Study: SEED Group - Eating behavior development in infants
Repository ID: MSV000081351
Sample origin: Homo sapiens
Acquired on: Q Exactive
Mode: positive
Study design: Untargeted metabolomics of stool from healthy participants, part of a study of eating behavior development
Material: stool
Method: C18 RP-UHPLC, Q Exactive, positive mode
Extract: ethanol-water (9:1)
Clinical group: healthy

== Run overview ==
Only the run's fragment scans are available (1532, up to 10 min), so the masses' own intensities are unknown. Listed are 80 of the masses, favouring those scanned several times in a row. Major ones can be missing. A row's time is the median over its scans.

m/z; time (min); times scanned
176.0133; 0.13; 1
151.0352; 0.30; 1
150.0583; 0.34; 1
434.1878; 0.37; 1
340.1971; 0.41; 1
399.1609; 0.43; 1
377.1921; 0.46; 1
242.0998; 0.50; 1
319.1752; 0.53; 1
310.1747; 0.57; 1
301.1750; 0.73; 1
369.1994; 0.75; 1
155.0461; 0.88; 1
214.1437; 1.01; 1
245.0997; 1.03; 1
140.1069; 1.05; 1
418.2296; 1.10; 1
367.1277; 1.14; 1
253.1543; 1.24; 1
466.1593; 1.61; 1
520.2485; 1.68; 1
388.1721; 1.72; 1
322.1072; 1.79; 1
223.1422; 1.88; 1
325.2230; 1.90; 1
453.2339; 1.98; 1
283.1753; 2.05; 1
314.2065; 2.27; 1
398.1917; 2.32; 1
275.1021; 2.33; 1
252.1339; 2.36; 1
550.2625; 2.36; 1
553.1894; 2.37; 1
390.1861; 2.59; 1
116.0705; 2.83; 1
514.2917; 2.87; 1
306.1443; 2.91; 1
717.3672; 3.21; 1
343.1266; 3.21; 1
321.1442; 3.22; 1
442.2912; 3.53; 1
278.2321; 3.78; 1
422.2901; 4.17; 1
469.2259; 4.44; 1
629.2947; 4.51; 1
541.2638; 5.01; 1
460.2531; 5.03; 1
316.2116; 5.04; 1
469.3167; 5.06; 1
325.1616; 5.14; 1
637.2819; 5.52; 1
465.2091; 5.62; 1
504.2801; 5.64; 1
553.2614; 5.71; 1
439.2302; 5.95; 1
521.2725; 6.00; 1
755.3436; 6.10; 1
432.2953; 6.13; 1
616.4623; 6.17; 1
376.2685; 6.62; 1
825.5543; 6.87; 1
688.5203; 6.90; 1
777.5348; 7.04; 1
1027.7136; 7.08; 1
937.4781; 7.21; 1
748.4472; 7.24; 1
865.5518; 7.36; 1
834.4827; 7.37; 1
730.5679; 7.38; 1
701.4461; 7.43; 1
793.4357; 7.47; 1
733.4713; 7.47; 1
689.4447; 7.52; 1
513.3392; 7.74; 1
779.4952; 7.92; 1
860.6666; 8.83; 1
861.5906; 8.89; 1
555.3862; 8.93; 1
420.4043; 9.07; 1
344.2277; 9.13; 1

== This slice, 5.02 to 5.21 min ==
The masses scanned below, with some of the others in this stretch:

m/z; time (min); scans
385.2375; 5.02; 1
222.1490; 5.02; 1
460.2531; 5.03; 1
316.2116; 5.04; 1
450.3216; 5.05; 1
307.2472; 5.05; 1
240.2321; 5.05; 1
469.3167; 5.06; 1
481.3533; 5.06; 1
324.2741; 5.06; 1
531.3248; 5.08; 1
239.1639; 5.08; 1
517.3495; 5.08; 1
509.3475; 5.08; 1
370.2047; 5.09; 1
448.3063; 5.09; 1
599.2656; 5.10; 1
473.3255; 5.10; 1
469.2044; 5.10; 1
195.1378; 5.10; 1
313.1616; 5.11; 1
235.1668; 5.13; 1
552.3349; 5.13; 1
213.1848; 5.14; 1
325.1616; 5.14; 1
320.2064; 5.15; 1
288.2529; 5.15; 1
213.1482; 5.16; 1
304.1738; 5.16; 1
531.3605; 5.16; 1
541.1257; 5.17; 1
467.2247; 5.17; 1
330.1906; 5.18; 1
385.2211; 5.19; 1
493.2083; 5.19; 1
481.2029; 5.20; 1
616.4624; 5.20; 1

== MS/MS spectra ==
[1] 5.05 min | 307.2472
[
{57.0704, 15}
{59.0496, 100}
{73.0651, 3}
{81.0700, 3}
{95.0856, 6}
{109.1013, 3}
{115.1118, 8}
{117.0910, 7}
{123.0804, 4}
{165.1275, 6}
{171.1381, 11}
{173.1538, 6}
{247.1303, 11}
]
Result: Best ion formula, uncertain: C16H35O5+.
Annotated peaks:
- 173.1538: C10H21O2+ (loss of C6H14O3)
- 165.1275: C11H17O+
- 117.0910: C6H13O2+ (loss of C10H22O3)
- 115.1118: C7H15O+ (loss of C9H20O4)
- 95.0856: C7H11+
- 59.0496: C3H7O+
- 57.0704: C4H9+
Candidates for C16H34O5 [M+H]+, with the chance of each:
- 3-[3-[3-(3-butoxypropoxy)propoxy]propoxy]propan-1-ol, CCCCOCCCOCCCOCCCOCCCO: 0.10
- CCCCOCC(C)OCC(C)OCC(C)OCC(C)O: 0.10
- none of these: 0.80

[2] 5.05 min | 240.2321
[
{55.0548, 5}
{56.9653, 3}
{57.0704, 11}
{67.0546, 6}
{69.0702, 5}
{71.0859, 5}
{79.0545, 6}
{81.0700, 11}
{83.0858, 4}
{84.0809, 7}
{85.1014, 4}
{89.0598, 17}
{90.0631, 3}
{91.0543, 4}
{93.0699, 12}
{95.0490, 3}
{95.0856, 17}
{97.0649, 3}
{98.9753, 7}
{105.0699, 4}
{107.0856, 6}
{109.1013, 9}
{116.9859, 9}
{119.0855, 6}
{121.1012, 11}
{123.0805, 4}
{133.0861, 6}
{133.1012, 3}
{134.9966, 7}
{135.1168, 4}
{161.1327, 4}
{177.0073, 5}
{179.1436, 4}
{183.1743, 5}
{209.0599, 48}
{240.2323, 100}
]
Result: Best ion formula, uncertain: C15H30NO+. Possibly formed in the source.
Annotated peaks:
- 240.2323: precursor
- 183.1743: C12H23O+ (loss of C3H7N)
- 123.0805: C8H11O+
- 121.1012: C9H13+
- 119.0855: C9H11+
- 109.1013: C8H13+ (loss of C7H17NO)
- 107.0856: C8H11+
- 105.0699: C8H9+
- 97.0649: C6H9O+ (loss of C9H21N)
- 95.0856: C7H11+ (loss of C8H19NO)
- 95.0490: C6H7O+
- 93.0699: C7H9+
- 91.0543: C7H7+
- 85.1014: C6H13+ (loss of C9H17NO)
- 84.0809: C5H10N+ (loss of C10H20O)
- 83.0858: C6H11+ (loss of C9H19NO)
- 81.0700: C6H9+ (loss of C9H21NO)
- 79.0545: C6H7+
- 71.0859: C5H11+ (loss of C10H19NO)
- 69.0702: C5H9+ (loss of C10H21NO)
- 67.0546: C5H7+ (loss of C10H23NO)
- 57.0704: C4H9+ (loss of C11H21NO)
- 55.0548: C4H7+ (loss of C11H23NO)

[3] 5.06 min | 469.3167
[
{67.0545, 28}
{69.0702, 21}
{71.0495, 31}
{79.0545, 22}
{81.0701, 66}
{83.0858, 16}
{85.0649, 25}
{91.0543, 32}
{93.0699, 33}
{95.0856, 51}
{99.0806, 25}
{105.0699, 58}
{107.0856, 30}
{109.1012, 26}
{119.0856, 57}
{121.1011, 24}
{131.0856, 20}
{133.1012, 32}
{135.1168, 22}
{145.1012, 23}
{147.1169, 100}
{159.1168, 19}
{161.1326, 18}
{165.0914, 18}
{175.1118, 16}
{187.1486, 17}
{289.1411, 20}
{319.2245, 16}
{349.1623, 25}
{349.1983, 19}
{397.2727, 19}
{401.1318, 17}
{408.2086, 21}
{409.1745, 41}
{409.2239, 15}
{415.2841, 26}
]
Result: Best ion formula, uncertain: C26H45O7+. This ion alone may not settle the call.
Annotated peaks:
- 415.2841: C26H39O4+ (loss of 3 H2O)
- 397.2727: C26H37O3+
- 187.1486: C14H19+
- 175.1118: C12H15O+
- 165.0914: C10H13O2+
- 161.1326: C12H17+
- 159.1168: C12H15+
- 147.1169: C11H15+
- 145.1012: C11H13+
- 135.1168: C10H15+
- 131.0856: C10H11+
- 121.1011: C9H13+
- 119.0856: C9H11+
- 109.1012: C8H13+
- 107.0856: C8H11+
- 105.0699: C8H9+
- 99.0806: C6H11O+
- 95.0856: C7H11+
- 93.0699: C7H9+
- 91.0543: C7H7+
- 85.0649: C5H9O+
- 83.0858: C6H11+
- 81.0701: C6H9+
- 79.0545: C6H7+
- 71.0495: C4H7O+
- 69.0702: C5H9+
- 67.0545: C5H7+

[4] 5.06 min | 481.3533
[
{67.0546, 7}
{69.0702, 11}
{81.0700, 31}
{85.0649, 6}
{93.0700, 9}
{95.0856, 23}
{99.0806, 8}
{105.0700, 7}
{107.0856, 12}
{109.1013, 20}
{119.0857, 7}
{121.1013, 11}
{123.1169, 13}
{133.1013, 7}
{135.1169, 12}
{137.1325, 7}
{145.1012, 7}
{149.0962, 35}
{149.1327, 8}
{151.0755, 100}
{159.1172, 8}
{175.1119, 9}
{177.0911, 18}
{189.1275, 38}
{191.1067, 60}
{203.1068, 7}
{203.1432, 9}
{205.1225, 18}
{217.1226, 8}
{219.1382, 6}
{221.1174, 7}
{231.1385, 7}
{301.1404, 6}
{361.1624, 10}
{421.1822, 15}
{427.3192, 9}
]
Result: Ion C28H49O6+, likely [M+H]+ of C28H48O6; structure open.
Annotated peaks:
- 427.3192: C28H43O3+ (loss of 3 H2O)
- 231.1385: C15H19O2+
- 221.1174: C13H17O3+
- 219.1382: C14H19O2+
- 217.1226: C14H17O2+
- 205.1225: C13H17O2+
- 203.1432: C14H19O+
- 203.1068: C13H15O2+
- 191.1067: C12H15O2+
- 189.1275: C13H17O+
- 177.0911: C11H13O2+
- 175.1119: C12H15O+
- 159.1172: C12H15+
- 151.0755: C9H11O2+
- 149.1327: C11H17+
- 149.0962: C10H13O+
- 145.1012: C11H13+
- 137.1325: C10H17+
- 135.1169: C10H15+
- 123.1169: C9H15+
- 121.1013: C9H13+
- 119.0857: C9H11+
- 109.1013: C8H13+
- 107.0856: C8H11+
- 105.0700: C8H9+
- 99.0806: C6H11O+
- 95.0856: C7H11+
- 93.0700: C7H9+
- 85.0649: C5H9O+
- 81.0700: C6H9+
- 69.0702: C5H9+
- 67.0546: C5H7+

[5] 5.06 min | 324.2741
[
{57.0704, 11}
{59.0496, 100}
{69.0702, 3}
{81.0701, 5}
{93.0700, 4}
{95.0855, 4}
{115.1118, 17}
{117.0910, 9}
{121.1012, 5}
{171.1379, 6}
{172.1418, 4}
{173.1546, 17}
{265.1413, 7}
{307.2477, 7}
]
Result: Ion C16H38NO5+, likely [M+NH4]+ of C16H34O5; structure open.
Annotated peaks:
- 307.2477: C16H35O5+ (loss of NH3)
- 173.1546: C10H21O2+
- 171.1379: C10H19O2+
- 121.1012: C9H13+
- 117.0910: C6H13O2+
- 115.1118: C7H15O+
- 81.0701: C6H9+
- 59.0496: C3H7O+
- 57.0704: C4H9+

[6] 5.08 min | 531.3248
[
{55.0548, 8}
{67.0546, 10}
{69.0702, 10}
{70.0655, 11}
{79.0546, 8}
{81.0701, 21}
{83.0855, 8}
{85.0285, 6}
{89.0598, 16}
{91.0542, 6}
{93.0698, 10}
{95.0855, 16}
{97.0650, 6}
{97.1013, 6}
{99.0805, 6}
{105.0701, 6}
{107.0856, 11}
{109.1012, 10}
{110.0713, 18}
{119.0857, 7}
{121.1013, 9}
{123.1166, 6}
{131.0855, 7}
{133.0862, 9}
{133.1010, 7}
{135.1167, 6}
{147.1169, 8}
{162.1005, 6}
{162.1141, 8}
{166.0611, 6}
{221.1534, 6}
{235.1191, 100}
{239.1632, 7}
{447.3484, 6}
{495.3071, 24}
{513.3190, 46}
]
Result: By mass alone: 147.1169 C11H15+, 135.1167 C10H15+, 131.0855 C10H11+, 123.1166 C9H15+, 121.1013 C9H13+, 119.0857 C9H11+, 110.0713 C5H8N3+, 109.1012 C8H13+, 107.0856 C8H11+, 105.0701 C8H9+, 99.0805 C6H11O+, 97.1013 C7H13+, 97.0650 C6H9O+, 95.0855 C7H11+, 93.0698 C7H9+, 91.0542 C7H7+, 89.0598 C4H9O2+, 85.0285 C4H5O2+, 83.0855 C6H11+, 81.0701 C6H9+, 79.0546 C6H7+, 70.0655 C4H8N+, 69.0702 C5H9+, 67.0546 C5H7+, 55.0548 C4H7+.

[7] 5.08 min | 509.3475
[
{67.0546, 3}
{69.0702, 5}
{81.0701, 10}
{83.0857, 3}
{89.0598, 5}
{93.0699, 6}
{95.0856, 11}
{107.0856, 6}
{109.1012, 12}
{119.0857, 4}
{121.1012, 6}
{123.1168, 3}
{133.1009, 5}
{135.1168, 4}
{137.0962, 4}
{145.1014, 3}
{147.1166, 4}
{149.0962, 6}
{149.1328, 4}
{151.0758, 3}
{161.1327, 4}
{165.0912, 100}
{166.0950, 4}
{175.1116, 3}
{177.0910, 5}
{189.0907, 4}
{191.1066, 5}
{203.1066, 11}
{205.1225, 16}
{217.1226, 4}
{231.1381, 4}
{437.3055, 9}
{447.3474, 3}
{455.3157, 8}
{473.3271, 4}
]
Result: Ion C29H49O7+, likely [M+H]+ of C29H48O7; structure open.
Annotated peaks:
- 473.3271: C29H45O5+ (loss of 2 H2O)
- 455.3157: C29H43O4+ (loss of 3 H2O)
- 437.3055: C29H41O3+
- 231.1381: C15H19O2+
- 217.1226: C14H17O2+
- 205.1225: C13H17O2+
- 203.1066: C13H15O2+
- 191.1066: C12H15O2+
- 177.0910: C11H13O2+
- 165.0912: C10H13O2+
- 149.1328: C11H17+
- 149.0962: C10H13O+
- 135.1168: C10H15+
- 121.1012: C9H13+
- 119.0857: C9H11+
- 109.1012: C8H13+
- 107.0856: C8H11+
- 95.0856: C7H11+
- 93.0699: C7H9+
- 81.0701: C6H9+
- 69.0702: C5H9+

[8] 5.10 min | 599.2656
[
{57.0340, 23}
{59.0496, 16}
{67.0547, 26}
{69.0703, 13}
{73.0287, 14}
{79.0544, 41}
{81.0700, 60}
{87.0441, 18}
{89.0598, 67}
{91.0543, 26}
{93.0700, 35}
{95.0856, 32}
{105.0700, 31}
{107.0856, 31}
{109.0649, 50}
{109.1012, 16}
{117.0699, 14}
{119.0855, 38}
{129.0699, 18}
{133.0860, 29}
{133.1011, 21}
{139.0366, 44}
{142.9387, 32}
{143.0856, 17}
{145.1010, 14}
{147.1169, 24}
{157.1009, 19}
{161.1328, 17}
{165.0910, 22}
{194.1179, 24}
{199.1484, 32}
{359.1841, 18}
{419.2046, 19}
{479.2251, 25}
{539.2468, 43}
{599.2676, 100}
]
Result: Best ion formula, uncertain: C27H44NaO13+. This ion alone may not settle the call.
Annotated peaks:
- 599.2676: precursor
- 539.2468: C25H40NaO11+ (loss of C2H4O2)
- 479.2251: C23H36NaO9+ (loss of C4H8O4)
- 419.2046: C21H32NaO7+ (loss of C6H12O6)
- 359.1841: C19H28NaO5+
- 199.1484: C15H19+
- 165.0910: C10H13O2+
- 161.1328: C12H17+
- 157.1009: C12H13+
- 147.1169: C11H15+
- 145.1010: C11H13+
- 143.0856: C11H11+
- 139.0366: C5H8NaO3+
- 129.0699: C10H9+
- 119.0855: C9H11+
- 117.0699: C9H9+
- 109.1012: C8H13+
- 109.0649: C7H9O+
- 107.0856: C8H11+
- 105.0700: C8H9+
- 95.0856: C7H11+
- 93.0700: C7H9+
- 91.0543: C7H7+
- 89.0598: C4H9O2+
- 87.0441: C4H7O2+
- 81.0700: C6H9+
- 79.0544: C6H7+
- 73.0287: C3H5O2+
- 69.0703: C5H9+
- 67.0547: C5H7+
- 59.0496: C3H7O+
- 57.0340: C3H5O+

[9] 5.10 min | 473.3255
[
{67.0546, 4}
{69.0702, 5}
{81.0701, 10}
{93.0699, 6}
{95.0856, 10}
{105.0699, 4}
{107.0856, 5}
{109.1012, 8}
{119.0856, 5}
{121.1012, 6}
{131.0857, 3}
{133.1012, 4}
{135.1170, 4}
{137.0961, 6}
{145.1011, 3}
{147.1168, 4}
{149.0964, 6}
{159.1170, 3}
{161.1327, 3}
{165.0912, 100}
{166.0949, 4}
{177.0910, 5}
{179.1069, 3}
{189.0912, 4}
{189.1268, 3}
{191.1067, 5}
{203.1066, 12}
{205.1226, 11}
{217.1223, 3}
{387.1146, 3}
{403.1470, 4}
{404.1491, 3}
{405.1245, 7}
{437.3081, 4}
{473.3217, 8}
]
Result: Comes out with scan 7, and the two masses fit one molecule, C29H48O7, as [M+H]+ there and [M+H-2H2O]+ here. So this ion is probably C29H45O5+.
Annotated peaks:
- 473.3217: precursor
- 205.1226: C13H17O2+
- 203.1066: C13H15O2+
- 191.1067: C12H15O2+
- 177.0910: C11H13O2+
- 165.0912: C10H13O2+
- 149.0964: C10H13O+
- 137.0961: C9H13O+
- 135.1170: C10H15+
- 121.1012: C9H13+
- 119.0856: C9H11+
- 109.1012: C8H13+
- 107.0856: C8H11+
- 95.0856: C7H11+
- 93.0699: C7H9+
- 81.0701: C6H9+
- 69.0702: C5H9+
Candidates for C29H44O5 [M+H]+, with the chance of each:
- COc1cc(C)c(OC)c(CC=C(C)CC(O)C=C(C)CCCC(C)C(=O)CC2OC2(C)C)c1: 0.05
- COc1cc(C)c(OC)c(CC=C(C)CC(=O)C=C(C)CCCC(C)C(=O)CCC(C)(C)O)c1: 0.04
- COc1cc(C)c(OC)c(CC=C(C)CC(O)C=C(C)CCC=C(C)C2CC(O)C(C)(C)O2)c1: 0.04
- COc1cc(C)c(OC)c(CC=C(C)CC(=O)CC2(C)CCCC2(C)C(=O)CCC(C)(C)O)c1: 0.03
- COc1cc(C)c(OC)c(CC=C(C)CC(=O)C=C(C)CCC=C(C)CCC(O)C(C)(C)O)c1: 0.03
- none of these: 0.81

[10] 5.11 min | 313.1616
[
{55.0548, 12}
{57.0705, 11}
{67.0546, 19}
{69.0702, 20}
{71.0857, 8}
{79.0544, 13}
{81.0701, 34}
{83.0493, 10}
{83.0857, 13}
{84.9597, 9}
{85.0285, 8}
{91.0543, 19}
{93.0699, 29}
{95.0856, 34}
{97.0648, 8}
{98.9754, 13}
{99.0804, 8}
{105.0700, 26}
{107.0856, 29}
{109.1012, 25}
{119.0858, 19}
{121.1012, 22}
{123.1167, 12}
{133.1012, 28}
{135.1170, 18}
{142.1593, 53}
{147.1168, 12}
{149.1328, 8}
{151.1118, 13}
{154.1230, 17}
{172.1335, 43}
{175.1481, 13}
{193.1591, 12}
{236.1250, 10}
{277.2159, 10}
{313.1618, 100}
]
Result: Ion C14H26NaO6+, likely [M+Na]+ of C14H26O6; structure open. This ion alone may not settle the call.
Annotated peaks:
- 313.1618: precursor
- 193.1591: C13H21O+
- 175.1481: C13H19+
- 151.1118: C10H15O+
- 149.1328: C11H17+
- 147.1168: C11H15+
- 135.1170: C10H15+
- 123.1167: C9H15+ (loss of C5H11NaO6)
- 121.1012: C9H13+
- 119.0858: C9H11+
- 109.1012: C8H13+
- 107.0856: C8H11+
- 105.0700: C8H9+
- 99.0804: C6H11O+
- 97.0648: C6H9O+
- 95.0856: C7H11+
- 93.0699: C7H9+
- 91.0543: C7H7+
- 85.0285: C4H5O2+
- 83.0857: C6H11+
- 83.0493: C5H7O+
- 81.0701: C6H9+
- 79.0544: C6H7+
- 71.0857: C5H11+
- 69.0702: C5H9+
- 67.0546: C5H7+
- 57.0705: C4H9+
- 55.0548: C4H7+

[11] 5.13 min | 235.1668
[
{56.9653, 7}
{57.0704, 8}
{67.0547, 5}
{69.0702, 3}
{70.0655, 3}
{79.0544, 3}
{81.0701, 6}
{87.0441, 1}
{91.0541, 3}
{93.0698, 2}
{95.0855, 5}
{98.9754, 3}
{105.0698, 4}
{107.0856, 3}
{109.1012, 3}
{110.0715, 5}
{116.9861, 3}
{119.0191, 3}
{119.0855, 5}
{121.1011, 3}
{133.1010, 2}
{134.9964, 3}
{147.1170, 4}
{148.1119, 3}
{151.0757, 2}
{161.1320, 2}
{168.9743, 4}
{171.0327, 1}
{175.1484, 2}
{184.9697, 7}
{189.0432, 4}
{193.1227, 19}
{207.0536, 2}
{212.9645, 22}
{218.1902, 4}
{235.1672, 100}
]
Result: By mass alone: 161.1320 C12H17+, 110.0715 C5H8N3+, 109.1012 C8H13+, 95.0855 C7H11+, 87.0441 C4H7O2+, 81.0701 C6H9+, 70.0655 C4H8N+, 69.0702 C5H9+, 67.0547 C5H7+, 57.0704 C4H9+.

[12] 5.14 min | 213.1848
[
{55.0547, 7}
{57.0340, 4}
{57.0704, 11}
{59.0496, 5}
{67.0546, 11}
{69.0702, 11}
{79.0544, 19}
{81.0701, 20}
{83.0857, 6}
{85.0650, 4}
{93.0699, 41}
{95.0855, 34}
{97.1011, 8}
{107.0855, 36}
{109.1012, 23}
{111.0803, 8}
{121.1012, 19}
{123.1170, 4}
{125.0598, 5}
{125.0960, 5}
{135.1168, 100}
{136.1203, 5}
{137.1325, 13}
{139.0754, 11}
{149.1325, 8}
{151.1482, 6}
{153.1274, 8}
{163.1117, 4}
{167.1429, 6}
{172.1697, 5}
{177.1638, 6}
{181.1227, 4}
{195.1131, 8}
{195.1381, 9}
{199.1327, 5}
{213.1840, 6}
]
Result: Ion C13H25O2+, likely [M+H]+ of C13H24O2; structure open.
Annotated peaks:
- 213.1840: precursor
- 177.1638: C13H21+ (loss of 2 H2O)
- 167.1429: C11H19O+ (loss of C2H6O)
- 153.1274: C10H17O+ (loss of C3H8O)
- 151.1482: C11H19+ (loss of C2H6O2)
- 149.1325: C11H17+
- 137.1325: C10H17+ (loss of C3H8O2)
- 135.1168: C10H15+
- 125.0960: C8H13O+ (loss of C5H12O)
- 111.0803: C7H11O+ (loss of C6H14O)
- 109.1012: C8H13+ (loss of C5H12O2)
- 107.0855: C8H11+
- 97.1011: C7H13+ (loss of C6H12O2)
- 95.0855: C7H11+ (loss of C6H14O2)
- 93.0699: C7H9+
- 85.0650: C5H9O+ (loss of C8H16O)
- 83.0857: C6H11+ (loss of C7H14O2)
- 81.0701: C6H9+ (loss of C7H16O2)
- 79.0544: C6H7+
- 69.0702: C5H9+ (loss of C8H16O2)
- 67.0546: C5H7+ (loss of C8H18O2)
- 59.0496: C3H7O+ (loss of C10H18O)
- 57.0704: C4H9+ (loss of C9H16O2)
- 57.0340: C3H5O+ (loss of C10H20O)
- 55.0547: C4H7+ (loss of C9H18O2)

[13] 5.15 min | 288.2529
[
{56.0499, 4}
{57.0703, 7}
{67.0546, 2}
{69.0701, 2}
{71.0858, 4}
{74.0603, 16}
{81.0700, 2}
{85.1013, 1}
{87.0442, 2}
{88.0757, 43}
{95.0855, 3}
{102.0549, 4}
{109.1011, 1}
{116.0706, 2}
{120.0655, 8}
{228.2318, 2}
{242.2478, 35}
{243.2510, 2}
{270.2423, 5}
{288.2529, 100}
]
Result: Ion C16H34NO3+, likely [M+H]+ of C16H33NO3; structure open. Class: Carboxylic acids and derivatives.
Annotated peaks:
- 288.2529: precursor
- 270.2423: C16H32NO2+ (loss of H2O)
- 242.2478: C15H32NO+ (loss of CH2O2)
- 228.2318: C14H30NO+ (loss of C2H4O2)
- 120.0655: C4H10NO3+ (loss of C12H24)
- 116.0706: C5H10NO2+ (loss of C11H24O)
- 102.0549: C4H8NO2+ (loss of C12H26O)
- 95.0855: C7H11+
- 88.0757: C4H10NO+
- 87.0442: C4H7O2+
- 81.0700: C6H9+
- 74.0603: C3H8NO+
- 71.0858: C5H11+
- 69.0701: C5H9+
- 57.0703: C4H9+
- 56.0499: C3H6N+
Candidates for C16H33NO3 [M+H]+, with the chance of each:
- 2-[dodecyl(2-hydroxyethyl)amino]acetic acid, CCCCCCCCCCCCN(CCO)CC(=O)O: 0.25
- none of these: 0.75

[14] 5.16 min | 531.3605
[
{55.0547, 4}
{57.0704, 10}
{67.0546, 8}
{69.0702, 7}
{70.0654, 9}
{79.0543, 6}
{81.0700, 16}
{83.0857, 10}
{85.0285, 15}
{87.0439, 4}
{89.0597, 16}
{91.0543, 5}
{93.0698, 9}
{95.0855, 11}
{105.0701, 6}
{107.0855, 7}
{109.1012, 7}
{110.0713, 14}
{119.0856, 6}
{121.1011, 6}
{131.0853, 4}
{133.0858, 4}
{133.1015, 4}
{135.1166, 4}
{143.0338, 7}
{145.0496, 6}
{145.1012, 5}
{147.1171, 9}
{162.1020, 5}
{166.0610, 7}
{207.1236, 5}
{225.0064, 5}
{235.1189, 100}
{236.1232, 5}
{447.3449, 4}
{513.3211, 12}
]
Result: By mass alone: 162.1020 C9H12N3+, 147.1171 C11H15+, 145.0496 C6H9O4+, 121.1011 C9H13+, 119.0856 C9H11+, 110.0713 C5H8N3+, 109.1012 C8H13+, 107.0855 C8H11+, 105.0701 C8H9+, 95.0855 C7H11+, 93.0698 C7H9+, 89.0597 C4H9O2+, 85.0285 C4H5O2+, 83.0857 C6H11+, 81.0700 C6H9+, 79.0543 C6H7+, 70.0654 C4H8N+, 69.0702 C5H9+, 67.0546 C5H7+, 57.0704 C4H9+.

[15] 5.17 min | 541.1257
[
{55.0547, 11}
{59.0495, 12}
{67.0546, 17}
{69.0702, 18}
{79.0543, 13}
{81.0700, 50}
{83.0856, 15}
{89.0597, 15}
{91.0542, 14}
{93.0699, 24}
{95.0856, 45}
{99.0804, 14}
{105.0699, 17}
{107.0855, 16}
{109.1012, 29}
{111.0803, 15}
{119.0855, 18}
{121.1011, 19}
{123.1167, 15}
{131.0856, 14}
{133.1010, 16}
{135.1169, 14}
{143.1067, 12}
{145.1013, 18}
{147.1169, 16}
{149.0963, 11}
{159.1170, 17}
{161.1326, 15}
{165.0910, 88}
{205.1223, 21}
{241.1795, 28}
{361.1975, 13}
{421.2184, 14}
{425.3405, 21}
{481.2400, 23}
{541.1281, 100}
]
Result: By mass alone: 161.1326 C12H17+, 159.1170 C12H15+, 149.0963 C10H13O+, 147.1169 C11H15+, 145.1013 C11H13+, 143.1067 C8H15O2+, 135.1169 C10H15+, 131.0856 C10H11+, 123.1167 C9H15+, 121.1011 C9H13+, 119.0855 C9H11+, 111.0803 C7H11O+, 109.1012 C8H13+, 107.0855 C8H11+, 105.0699 C8H9+, 99.0804 C6H11O+, 95.0856 C7H11+, 93.0699 C7H9+, 91.0542 C7H7+, 89.0597 C4H9O2+, 83.0856 C6H11+, 81.0700 C6H9+, 79.0543 C6H7+, 69.0702 C5H9+, 67.0546 C5H7+, 59.0495 C3H7O+, 55.0547 C4H7+. Ranked ion formulas (unconfirmed): C16H29O20+ 0.20; C17H25N4O16+ 0.17.

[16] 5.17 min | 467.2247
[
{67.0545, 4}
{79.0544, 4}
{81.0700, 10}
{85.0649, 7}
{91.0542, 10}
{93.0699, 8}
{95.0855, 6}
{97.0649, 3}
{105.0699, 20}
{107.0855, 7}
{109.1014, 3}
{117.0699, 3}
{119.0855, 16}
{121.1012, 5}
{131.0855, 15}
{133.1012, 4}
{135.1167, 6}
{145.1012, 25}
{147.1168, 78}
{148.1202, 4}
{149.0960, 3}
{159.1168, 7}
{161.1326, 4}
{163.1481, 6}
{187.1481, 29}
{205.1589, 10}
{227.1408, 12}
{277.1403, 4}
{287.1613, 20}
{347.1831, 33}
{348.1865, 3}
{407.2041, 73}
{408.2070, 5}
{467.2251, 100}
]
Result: Ion C22H36NaO9+, likely [M+Na]+ of C22H36O9; structure open.
Annotated peaks:
- 467.2251: precursor
- 407.2041: C20H32NaO7+ (loss of C2H4O2)
- 347.1831: C18H28NaO5+ (loss of C4H8O4)
- 287.1613: C16H24NaO3+ (loss of C6H12O6)
- 277.1403: C14H22NaO4+ (loss of C8H14O5)
- 227.1408: C14H20NaO+
- 205.1589: C14H21O+
- 187.1481: C14H19+
- 163.1481: C12H19+
- 161.1326: C12H17+
- 159.1168: C12H15+
- 147.1168: C11H15+
- 145.1012: C11H13+
- 135.1167: C10H15+
- 131.0855: C10H11+
- 121.1012: C9H13+
- 119.0855: C9H11+
- 109.1014: C8H13+
- 107.0855: C8H11+
- 105.0699: C8H9+
- 95.0855: C7H11+
- 93.0699: C7H9+
- 91.0542: C7H7+
- 85.0649: C5H9O+
- 81.0700: C6H9+
- 79.0544: C6H7+
- 67.0545: C5H7+

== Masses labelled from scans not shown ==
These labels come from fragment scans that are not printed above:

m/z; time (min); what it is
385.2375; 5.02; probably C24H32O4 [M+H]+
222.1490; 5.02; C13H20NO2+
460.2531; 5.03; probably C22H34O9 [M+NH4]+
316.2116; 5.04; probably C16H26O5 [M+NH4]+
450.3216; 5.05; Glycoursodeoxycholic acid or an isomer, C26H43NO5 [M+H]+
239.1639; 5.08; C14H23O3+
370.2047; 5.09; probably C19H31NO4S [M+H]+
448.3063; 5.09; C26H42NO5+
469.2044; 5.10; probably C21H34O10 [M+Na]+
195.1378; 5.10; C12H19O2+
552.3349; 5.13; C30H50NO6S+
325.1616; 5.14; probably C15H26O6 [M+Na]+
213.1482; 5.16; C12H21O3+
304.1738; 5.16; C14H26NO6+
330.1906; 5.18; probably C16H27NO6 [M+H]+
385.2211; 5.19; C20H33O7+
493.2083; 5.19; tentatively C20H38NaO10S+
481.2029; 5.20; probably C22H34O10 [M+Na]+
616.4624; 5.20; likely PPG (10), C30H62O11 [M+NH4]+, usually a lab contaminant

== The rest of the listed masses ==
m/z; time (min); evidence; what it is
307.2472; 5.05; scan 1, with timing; probably [M+H]+ of the molecule that gives 324.2741 (C16H34O5)
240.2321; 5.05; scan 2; tentatively C15H30NO+
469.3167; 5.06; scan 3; tentatively C26H45O7+
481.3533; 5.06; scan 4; probably C28H48O6 [M+H]+
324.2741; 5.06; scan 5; probably C16H34O5 [M+NH4]+
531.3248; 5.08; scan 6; not assigned
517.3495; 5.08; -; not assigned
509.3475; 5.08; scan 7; probably C29H48O7 [M+H]+
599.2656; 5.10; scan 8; tentatively C27H44NaO13+
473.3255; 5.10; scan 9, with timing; probably [M+H-2H2O]+ of the molecule that gives 509.3475 (C29H48O7)
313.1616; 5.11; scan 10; probably C14H26O6 [M+Na]+
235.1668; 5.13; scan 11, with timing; probably [M+Na]+ of the molecule that gives 213.1848 (C13H24O2)
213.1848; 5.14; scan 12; probably C13H24O2 [M+H]+
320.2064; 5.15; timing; probably [M+NH4]+ of the molecule that gives 325.1616 (C15H26O6)
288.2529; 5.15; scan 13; probably C16H33NO3 [M+H]+
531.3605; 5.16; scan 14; not assigned
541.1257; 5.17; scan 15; not assigned
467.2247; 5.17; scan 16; probably C22H36O9 [M+Na]+

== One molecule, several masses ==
- At 5.06 min, 2 masses probably come from one molecule, C16H34O5: 324.2741 [M+NH4]+ and 307.2472 [M+H]+.
- At 5.08 min, 2 masses probably come from one molecule, C29H48O7: 509.3475 [M+H]+ and 473.3255 [M+H-2H2O]+.
- At 5.14 min, 2 masses probably come from one molecule, C13H24O2: 213.1848 [M+H]+ and 235.1668 [M+Na]+.
- At 5.14 min, 2 masses probably come from one molecule, C15H26O6: 325.1616 [M+Na]+ and 320.2064 [M+NH4]+.